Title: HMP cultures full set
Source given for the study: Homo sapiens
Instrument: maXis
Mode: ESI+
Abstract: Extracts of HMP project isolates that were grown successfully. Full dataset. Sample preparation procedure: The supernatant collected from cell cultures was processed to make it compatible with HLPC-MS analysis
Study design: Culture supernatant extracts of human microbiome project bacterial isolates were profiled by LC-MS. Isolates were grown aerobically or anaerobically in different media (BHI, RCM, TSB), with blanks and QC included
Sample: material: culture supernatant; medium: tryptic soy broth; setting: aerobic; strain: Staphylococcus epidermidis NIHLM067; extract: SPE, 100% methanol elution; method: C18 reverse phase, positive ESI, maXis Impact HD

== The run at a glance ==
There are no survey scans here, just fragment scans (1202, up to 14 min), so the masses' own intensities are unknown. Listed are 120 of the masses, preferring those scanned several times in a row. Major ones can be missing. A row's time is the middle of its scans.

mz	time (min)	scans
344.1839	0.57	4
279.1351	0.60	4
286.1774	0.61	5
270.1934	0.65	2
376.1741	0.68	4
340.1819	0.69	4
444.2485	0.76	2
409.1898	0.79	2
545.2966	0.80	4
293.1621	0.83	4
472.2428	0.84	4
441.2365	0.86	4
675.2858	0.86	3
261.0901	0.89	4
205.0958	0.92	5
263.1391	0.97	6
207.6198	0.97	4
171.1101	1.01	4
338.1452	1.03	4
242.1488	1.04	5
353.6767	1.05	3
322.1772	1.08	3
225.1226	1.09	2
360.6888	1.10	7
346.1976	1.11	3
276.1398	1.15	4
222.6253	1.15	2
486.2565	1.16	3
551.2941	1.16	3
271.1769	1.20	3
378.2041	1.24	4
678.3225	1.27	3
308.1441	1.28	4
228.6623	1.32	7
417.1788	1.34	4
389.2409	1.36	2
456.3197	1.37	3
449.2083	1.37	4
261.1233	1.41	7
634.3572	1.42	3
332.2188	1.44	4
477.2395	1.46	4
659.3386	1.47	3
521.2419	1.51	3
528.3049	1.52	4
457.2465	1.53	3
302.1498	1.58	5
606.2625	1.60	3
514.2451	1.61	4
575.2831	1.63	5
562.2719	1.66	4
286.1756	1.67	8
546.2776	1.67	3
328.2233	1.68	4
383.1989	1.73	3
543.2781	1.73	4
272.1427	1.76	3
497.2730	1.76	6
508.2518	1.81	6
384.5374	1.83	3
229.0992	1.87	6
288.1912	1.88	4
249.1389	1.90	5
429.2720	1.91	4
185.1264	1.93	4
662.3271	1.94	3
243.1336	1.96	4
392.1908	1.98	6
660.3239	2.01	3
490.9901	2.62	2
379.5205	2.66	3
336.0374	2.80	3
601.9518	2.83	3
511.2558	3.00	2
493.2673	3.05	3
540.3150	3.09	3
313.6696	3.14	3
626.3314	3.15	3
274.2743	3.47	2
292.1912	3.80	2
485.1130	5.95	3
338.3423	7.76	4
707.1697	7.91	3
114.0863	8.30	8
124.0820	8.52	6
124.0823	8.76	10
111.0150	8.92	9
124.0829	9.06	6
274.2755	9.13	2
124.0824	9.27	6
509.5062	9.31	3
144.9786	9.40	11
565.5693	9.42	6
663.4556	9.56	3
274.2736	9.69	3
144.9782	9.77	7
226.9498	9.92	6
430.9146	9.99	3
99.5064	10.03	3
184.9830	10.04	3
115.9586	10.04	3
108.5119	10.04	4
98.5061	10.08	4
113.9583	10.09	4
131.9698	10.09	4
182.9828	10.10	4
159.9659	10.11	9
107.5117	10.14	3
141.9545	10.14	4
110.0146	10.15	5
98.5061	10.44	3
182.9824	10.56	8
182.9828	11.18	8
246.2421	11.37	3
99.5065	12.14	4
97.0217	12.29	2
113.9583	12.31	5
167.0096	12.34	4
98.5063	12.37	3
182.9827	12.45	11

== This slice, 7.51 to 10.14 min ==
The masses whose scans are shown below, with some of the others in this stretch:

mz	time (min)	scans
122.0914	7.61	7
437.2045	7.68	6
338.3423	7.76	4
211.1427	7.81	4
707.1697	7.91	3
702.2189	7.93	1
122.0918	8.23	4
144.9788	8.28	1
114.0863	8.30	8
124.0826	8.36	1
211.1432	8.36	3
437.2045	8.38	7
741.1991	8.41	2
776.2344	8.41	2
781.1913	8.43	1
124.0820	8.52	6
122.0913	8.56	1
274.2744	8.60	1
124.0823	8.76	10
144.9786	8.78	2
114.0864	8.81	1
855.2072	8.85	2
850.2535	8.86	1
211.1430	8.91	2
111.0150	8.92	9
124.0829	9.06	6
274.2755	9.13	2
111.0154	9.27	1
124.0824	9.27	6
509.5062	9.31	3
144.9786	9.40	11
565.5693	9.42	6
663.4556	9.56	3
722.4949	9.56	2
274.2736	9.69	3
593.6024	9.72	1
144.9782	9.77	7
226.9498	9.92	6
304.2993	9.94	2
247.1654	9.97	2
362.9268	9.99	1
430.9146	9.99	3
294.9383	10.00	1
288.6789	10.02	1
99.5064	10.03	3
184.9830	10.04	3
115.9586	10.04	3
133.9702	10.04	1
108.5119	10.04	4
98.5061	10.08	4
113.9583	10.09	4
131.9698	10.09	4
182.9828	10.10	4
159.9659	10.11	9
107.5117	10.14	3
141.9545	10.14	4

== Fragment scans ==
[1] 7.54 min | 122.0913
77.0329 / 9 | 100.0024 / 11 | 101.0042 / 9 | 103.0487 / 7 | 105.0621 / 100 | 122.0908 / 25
Tentative composition C3H12N3O2+. A better scan would help confirm this.

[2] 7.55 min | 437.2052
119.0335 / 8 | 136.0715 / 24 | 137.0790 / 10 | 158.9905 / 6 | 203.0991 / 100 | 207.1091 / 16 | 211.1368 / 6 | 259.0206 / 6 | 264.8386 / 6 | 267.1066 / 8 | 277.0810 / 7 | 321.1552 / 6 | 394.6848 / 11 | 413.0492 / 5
Tentative composition C20H29N4O7+. A better scan would help confirm this.

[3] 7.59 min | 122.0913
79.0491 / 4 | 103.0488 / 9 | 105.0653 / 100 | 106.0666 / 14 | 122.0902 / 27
Ion C3H12N3O2+, likely [M+H]+ of C3H11N3O2; structure open. A better scan would help confirm this. Confidence 0.80.
Peaks:
  105.0653 C3H9N2O2+ (loss of NH3)

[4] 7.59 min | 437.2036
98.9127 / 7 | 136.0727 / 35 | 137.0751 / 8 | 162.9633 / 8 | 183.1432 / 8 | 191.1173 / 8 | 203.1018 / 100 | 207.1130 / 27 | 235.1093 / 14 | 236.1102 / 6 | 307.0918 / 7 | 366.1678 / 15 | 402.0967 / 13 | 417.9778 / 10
Ion C20H29N4O7+, likely [M+H]+ of C20H28N4O7; structure open. Confidence 0.90.
Peaks:
  307.0918 C14H15N2O6+
  207.1130 C11H15N2O2+
  203.1018 C8H15N2O4+
  191.1173 C11H15N2O+
Ranked candidates for C20H28N4O7 [M+H]+:
  0.21 CC(N)C(=O)NC(Cc1ccc(O)cc1)C(=O)N1CCCC1C(=O)NC(CO)C(=O)O (in silico)
  0.79 not listed

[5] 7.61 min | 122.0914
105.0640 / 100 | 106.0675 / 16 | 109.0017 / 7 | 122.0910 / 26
Tentative composition C3H12N3O2+. A better scan would help confirm this.

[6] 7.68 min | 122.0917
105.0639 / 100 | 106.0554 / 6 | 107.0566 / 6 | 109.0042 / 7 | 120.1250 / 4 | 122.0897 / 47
Tentative composition C3H12N3O2+. A better scan would help confirm this.

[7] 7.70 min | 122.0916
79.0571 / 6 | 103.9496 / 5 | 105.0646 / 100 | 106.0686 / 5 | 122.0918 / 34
Ion C3H12N3O2+, likely [M+H]+ of C3H11N3O2; structure open. A better scan would help confirm this. Confidence 0.81.
Peaks:
  122.0918 C3H12N3O2+ precursor
  105.0646 C3H9N2O2+ (loss of NH3)

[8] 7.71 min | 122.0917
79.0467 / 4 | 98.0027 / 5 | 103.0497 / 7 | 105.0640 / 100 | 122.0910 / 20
Tentative composition C3H12N3O2+. A better scan would help confirm this.

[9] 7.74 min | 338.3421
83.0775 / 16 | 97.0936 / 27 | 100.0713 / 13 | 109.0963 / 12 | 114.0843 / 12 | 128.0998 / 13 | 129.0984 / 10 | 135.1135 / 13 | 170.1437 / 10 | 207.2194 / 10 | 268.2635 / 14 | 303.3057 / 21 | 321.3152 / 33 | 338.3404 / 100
Tentative composition C22H44NO+.

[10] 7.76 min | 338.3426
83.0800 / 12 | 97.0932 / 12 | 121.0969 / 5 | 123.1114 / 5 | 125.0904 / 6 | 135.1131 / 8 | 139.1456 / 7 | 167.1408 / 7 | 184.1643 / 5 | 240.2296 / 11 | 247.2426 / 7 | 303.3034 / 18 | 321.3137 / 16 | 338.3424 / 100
Tentative composition C22H44NO+.

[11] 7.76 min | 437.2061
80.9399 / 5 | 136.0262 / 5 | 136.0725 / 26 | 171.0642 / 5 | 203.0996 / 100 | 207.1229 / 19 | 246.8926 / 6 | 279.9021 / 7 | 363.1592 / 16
Tentative composition C20H29N4O7+. A better scan would help confirm this.

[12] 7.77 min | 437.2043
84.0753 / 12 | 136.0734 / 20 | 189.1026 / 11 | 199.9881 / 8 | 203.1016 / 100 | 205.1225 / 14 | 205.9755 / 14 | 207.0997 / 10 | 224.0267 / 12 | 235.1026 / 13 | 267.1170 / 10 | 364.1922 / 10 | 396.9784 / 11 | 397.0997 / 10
Ion C20H29N4O7+, likely [M+H]+ of C20H28N4O7; structure open. A better scan would help confirm this. Confidence 0.82.
Peaks:
  267.1170 C9H19N2O7+
  235.1026 C7H15N4O5+
  205.1225 C13H17O2+
  203.1016 C8H15N2O4+
  189.1026 C11H13N2O+
Ranked candidates for C20H28N4O7 [M+H]+:
  0.17 CC(N)C(=O)NC(Cc1ccc(O)cc1)C(=O)N1CCCC1C(=O)NC(CO)C(=O)O (in silico)
  0.83 not listed

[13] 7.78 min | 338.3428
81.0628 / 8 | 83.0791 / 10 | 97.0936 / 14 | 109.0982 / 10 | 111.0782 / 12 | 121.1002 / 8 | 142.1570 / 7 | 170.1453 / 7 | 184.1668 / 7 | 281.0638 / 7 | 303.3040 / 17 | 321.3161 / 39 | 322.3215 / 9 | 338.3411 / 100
Tentative composition C22H44NO+.

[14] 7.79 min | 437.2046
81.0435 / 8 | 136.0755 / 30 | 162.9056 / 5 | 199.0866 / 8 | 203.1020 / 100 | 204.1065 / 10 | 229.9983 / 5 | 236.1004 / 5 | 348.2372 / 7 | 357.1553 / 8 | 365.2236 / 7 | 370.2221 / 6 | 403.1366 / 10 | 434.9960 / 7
Ion C20H29N4O7+, likely [M+H]+ of C20H28N4O7; structure open. A better scan would help confirm this. Confidence 0.82.
Peaks:
  357.1553 C18H21N4O4+
  203.1020 C8H15N2O4+
  199.0866 C12H11N2O+
  136.0755 C8H10NO+
  81.0435 C4H5N2+
Ranked candidates for C20H28N4O7 [M+H]+:
  0.17 CC(N)C(=O)NC(Cc1ccc(O)cc1)C(=O)N1CCCC1C(=O)NC(CO)C(=O)O (in silico)
  0.83 not listed

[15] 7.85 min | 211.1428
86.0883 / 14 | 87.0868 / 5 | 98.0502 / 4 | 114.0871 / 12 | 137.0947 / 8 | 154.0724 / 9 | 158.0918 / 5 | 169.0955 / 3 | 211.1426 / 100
Tentative composition C11H19N2O2+. A better scan would help confirm this.

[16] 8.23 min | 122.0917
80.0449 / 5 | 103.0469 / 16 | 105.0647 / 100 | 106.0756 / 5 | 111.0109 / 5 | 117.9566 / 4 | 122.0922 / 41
Losses from the precursor: NH3 to 105.0647. Small ions: 105.0647 C3H9N2O2+. Formula candidates: C3H12N3O2+, score 0.88. Top candidate: [M+H]+ of C3H11N3O2. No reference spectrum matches.

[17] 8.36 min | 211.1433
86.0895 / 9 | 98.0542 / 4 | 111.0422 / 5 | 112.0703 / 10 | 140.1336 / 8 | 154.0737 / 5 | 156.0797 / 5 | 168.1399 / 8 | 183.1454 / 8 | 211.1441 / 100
Ion C11H19N2O2+, likely [M+H]+ of C11H18N2O2; structure open.

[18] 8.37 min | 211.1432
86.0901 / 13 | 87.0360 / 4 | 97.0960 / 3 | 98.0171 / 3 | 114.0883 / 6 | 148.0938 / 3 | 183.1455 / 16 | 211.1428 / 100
Tentative composition C11H19N2O2+.

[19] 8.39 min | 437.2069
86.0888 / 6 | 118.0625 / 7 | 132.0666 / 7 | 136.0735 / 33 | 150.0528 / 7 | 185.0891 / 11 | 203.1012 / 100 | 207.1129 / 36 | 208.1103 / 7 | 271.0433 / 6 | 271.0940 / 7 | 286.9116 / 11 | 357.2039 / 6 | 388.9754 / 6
Ion C20H29N4O7+, likely [M+H]+ of C20H28N4O7; structure open. Confidence 0.88.
Peaks:
  208.1103 C15H14N+
  207.1129 C11H15N2O2+
  203.1012 C8H15N2O4+
Ranked candidates for C20H28N4O7 [M+H]+:
  0.21 CC(N)C(=O)NC(Cc1ccc(O)cc1)C(=O)N1CCCC1C(=O)NC(CO)C(=O)O (in silico)
  0.79 not listed

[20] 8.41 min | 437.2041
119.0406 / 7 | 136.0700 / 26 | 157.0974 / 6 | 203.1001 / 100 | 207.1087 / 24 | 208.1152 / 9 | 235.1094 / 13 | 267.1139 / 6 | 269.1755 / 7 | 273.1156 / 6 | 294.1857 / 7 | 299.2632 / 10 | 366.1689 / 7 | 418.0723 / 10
The ion is C20H29N4O7+. A better scan would help confirm this.

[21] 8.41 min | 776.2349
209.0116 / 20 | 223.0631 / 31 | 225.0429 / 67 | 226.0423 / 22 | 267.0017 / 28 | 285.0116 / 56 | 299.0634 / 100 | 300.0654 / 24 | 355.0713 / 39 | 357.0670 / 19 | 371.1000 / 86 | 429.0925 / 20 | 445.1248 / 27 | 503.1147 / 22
Reads as siloxane background ion. A better scan would help confirm this. Confidence 0.93.

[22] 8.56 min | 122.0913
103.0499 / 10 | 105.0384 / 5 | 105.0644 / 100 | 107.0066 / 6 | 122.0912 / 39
Losses from the precursor: NH3 to 105.0644. Small ions: 105.0644 C3H9N2O2+. No formula scored well. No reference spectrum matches.

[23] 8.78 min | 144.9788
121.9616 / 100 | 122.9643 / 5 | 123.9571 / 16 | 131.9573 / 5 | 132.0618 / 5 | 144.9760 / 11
Reads as inorganic or metal-containing ion. A better scan would help confirm this. Confidence 0.58.

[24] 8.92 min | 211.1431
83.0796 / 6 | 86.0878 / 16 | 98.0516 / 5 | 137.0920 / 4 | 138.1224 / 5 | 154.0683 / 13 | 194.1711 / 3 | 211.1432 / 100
Tentative composition C11H19N2O2+. A better scan would help confirm this.

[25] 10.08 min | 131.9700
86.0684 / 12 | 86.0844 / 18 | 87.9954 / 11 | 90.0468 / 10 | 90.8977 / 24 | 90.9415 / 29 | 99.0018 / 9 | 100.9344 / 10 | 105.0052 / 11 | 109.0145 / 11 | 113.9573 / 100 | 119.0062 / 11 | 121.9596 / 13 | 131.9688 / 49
Reads as inorganic or metal-containing ion. Confidence 0.80.

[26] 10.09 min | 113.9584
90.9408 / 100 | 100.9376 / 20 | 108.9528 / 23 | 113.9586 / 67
Reads as inorganic or metal-containing ion. Confidence 0.80.

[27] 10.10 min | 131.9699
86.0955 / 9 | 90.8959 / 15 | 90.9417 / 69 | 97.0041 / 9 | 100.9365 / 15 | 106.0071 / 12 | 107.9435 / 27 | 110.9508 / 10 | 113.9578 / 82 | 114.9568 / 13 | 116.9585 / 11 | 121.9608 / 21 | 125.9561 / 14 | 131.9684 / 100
Reads as inorganic or metal-containing ion. Confidence 0.80.

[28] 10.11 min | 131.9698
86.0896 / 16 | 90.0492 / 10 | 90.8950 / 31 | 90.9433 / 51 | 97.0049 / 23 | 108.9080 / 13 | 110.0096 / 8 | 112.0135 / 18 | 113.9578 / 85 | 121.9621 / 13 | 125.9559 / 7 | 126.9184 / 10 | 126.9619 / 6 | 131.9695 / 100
Reads as inorganic or metal-containing ion. Confidence 0.80.

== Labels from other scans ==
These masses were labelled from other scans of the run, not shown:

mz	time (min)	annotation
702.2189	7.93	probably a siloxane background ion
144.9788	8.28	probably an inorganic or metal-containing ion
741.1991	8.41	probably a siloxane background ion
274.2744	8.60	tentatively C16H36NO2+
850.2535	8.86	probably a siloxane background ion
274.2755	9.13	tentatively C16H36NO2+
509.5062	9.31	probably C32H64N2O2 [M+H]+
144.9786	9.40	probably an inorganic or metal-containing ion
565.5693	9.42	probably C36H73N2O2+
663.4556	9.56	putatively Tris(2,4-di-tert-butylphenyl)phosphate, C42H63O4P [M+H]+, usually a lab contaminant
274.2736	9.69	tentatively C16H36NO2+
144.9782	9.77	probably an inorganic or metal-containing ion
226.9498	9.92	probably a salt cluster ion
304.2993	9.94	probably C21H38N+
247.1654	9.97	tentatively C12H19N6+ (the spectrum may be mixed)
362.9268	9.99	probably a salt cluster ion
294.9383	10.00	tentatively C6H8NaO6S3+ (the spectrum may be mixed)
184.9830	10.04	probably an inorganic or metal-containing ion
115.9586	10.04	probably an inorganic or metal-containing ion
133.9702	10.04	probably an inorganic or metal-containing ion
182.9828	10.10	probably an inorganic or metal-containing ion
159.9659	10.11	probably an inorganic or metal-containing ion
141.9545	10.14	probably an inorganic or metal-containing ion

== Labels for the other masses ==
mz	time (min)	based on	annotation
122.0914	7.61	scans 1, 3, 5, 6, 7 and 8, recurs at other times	probably C3H11N3O2 [M+H]+ (perhaps background, or a peak's tail)
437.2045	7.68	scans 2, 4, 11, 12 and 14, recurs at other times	probably C20H28N4O7 [M+H]+ (perhaps background, or a peak's tail)
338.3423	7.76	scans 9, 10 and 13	tentatively C22H44NO+
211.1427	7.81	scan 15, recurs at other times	tentatively C11H19N2O2+ (perhaps background, or a peak's tail)
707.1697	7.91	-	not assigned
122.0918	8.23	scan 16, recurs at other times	not assigned (perhaps background, or a peak's tail)
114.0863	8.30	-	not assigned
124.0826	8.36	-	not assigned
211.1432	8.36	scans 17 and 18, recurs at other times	probably C11H18N2O2 [M+H]+ (perhaps background, or a peak's tail)
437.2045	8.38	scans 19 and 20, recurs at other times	probably C20H28N4O7 [M+H]+ (perhaps background, or a peak's tail)
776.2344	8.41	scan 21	probably a siloxane background ion
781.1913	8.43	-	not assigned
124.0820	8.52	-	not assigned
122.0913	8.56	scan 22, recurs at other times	not assigned (perhaps background, or a peak's tail)
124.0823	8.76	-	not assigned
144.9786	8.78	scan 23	probably an inorganic or metal-containing ion
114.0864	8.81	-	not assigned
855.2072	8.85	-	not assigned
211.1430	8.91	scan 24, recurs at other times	tentatively C11H19N2O2+ (perhaps background, or a peak's tail)
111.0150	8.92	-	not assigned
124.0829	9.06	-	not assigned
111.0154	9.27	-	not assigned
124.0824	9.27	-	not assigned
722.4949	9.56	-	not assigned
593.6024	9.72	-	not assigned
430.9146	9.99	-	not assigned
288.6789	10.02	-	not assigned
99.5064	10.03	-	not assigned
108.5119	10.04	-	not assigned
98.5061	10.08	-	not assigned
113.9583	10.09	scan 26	probably an inorganic or metal-containing ion
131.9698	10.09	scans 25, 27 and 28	probably an inorganic or metal-containing ion
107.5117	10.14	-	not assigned